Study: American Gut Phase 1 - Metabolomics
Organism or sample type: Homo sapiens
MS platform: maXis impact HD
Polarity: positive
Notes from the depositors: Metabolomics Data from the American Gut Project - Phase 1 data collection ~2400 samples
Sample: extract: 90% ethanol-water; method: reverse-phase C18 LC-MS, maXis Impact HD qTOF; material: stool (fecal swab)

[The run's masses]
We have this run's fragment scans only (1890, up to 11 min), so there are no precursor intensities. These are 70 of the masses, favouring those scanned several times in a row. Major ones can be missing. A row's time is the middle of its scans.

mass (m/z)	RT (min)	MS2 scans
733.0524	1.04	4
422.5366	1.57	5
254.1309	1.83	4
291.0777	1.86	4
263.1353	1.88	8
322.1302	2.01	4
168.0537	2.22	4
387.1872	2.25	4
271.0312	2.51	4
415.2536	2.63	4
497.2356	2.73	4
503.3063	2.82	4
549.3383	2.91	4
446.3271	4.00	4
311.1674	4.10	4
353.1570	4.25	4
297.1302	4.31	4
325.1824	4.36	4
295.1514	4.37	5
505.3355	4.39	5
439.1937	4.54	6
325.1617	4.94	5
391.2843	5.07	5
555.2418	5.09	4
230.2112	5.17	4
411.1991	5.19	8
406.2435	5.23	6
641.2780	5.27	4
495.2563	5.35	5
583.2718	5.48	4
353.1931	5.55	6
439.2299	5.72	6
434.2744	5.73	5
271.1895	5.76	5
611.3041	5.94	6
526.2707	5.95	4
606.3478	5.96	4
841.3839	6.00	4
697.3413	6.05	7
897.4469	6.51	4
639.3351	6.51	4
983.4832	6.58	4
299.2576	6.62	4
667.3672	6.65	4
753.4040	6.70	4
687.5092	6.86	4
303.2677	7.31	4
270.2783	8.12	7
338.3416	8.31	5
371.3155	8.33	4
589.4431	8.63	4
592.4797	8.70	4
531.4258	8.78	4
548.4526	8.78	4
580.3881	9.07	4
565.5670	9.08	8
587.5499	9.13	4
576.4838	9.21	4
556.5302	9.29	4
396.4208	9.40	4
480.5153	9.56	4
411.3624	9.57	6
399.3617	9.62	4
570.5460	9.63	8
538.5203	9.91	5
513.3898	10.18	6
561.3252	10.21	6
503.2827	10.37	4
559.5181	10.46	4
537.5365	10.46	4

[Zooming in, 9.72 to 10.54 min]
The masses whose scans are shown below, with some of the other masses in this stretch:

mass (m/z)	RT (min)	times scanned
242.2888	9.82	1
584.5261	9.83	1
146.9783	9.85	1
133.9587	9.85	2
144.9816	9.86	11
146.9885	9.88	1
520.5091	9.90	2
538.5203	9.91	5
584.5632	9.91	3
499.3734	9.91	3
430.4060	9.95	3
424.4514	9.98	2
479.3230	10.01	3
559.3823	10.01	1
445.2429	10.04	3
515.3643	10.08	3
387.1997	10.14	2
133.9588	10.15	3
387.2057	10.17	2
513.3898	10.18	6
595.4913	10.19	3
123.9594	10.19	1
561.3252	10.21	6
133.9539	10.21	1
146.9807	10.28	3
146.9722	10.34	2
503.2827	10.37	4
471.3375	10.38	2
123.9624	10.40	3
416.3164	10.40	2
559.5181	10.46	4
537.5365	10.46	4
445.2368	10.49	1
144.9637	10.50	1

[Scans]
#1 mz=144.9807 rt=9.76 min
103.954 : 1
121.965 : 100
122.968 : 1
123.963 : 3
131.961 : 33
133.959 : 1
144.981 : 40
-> Reads as inorganic or metal-containing ion.

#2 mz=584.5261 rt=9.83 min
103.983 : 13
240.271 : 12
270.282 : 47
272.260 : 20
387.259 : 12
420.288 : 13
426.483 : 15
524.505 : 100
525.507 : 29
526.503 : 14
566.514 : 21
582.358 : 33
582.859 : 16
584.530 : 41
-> Ion formula probably C35H70NO5+.

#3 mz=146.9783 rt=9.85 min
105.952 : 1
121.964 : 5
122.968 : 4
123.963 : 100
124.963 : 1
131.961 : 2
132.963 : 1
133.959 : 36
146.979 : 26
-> Reads as inorganic or metal-containing ion.

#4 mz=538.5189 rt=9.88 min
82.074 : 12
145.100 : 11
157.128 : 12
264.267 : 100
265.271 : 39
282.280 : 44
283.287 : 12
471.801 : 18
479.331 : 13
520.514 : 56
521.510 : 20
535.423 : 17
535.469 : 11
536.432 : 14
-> Lipid: Cer 18:1;O2/16:0 (C34H67NO3, [M+H]+).
Fragment ions:
- 264.267 C18H34N+
- 282.280 C18H36NO+

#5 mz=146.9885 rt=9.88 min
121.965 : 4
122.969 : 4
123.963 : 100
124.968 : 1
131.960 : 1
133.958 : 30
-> Reads as inorganic or metal-containing ion.

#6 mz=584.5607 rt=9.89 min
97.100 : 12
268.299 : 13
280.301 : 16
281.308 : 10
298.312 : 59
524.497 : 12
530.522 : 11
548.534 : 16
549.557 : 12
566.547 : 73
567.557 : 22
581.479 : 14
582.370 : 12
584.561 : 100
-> C36H74NO4+; most likely C36H73NO4 as [M+H]+. No structure assigned. Likely class: Sphingolipids.
Fragment ions:
- 268.299 C18H38N+
- 280.301 C19H38N+
- 298.312 C19H40NO+
- 566.547 C36H72NO3+ (loss of H2O)
- 584.561 C36H74NO4+ (precursor)

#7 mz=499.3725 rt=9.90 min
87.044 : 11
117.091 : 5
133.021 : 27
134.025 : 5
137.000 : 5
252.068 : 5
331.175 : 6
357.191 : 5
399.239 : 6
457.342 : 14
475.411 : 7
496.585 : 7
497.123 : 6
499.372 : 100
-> Low-mass fragments fit 117.091 C6H13O2+, 87.044 C4H7O2+. No confident formula. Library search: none.

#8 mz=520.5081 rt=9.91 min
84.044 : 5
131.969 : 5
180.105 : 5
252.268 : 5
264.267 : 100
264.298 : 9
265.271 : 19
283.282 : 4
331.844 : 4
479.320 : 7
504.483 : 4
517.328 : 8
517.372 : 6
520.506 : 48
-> Elutes with scan 4, and together they fit one molecule, C34H67NO3, as [M+H]+ there and [M+H-H2O]+ here. The ion is then C34H66NO2+.
Fragment ions:
- 84.044 C4H6NO+
- 252.268 C17H34N+
- 264.267 C18H34N+
- 520.506 C34H66NO2+ (precursor)

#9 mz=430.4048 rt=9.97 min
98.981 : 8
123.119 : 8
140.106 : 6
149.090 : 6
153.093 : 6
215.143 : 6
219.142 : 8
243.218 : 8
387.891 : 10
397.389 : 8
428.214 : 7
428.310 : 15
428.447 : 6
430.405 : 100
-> Ion formula probably C29H52NO+. A better scan would help confirm this.

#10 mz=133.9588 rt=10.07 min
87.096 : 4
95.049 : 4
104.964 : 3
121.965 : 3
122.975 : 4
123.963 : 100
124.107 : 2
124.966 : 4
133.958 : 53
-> Reads as inorganic or metal-containing ion.

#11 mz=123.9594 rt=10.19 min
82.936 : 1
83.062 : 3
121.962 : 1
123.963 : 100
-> Reads as inorganic or metal-containing ion. A better scan would help confirm this.

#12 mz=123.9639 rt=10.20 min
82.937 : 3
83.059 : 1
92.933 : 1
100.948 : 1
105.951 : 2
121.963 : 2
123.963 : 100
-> Reads as inorganic or metal-containing ion.

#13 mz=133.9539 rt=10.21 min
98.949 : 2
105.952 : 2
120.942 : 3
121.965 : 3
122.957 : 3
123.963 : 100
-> Reads as inorganic or metal-containing ion.

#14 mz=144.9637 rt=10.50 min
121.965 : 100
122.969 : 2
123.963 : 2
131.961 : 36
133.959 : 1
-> Reads as inorganic or metal-containing ion.

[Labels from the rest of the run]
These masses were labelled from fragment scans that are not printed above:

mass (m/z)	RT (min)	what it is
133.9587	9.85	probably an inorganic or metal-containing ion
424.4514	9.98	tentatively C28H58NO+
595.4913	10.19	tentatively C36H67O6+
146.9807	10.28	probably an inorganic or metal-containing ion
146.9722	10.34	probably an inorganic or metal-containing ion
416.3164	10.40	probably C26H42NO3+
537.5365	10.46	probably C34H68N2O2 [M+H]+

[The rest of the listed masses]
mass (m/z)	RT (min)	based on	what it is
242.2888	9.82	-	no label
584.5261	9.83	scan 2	tentatively C35H70NO5+
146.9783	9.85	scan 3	probably an inorganic or metal-containing ion
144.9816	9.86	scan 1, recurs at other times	probably an inorganic or metal-containing ion (perhaps background, or a peak's tail)
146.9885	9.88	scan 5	probably an inorganic or metal-containing ion
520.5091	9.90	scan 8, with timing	probably [M+H-H2O]+ of the molecule that gives 538.5203 (Cer 18:1;O2/16:0)
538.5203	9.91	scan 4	Cer 18:1;O2/16:0, C34H67NO3 [M+H]+
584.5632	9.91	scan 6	probably C36H73NO4 [M+H]+
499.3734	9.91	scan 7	no label
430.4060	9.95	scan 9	tentatively C29H52NO+
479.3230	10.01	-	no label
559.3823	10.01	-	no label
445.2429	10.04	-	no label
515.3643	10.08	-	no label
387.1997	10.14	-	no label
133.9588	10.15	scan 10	probably an inorganic or metal-containing ion
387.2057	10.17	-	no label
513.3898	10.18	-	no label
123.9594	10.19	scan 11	probably an inorganic or metal-containing ion
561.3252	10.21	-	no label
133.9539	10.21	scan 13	probably an inorganic or metal-containing ion
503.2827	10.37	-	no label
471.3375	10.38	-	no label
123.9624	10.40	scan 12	probably an inorganic or metal-containing ion
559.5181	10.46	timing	probably [M+Na]+ of the molecule that gives 537.5365 (C34H68N2O2)
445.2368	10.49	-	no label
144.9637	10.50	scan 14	probably an inorganic or metal-containing ion

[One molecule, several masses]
- At 9.91 min, 2 masses probably come from one molecule, Cer 18:1;O2/16:0 (C34H67NO3): 538.5203 [M+H]+ and 520.5091 [M+H-H2O]+.
- At 10.46 min, 2 masses probably come from one molecule, C34H68N2O2: 537.5365 [M+H]+ and 559.5181 [M+Na]+.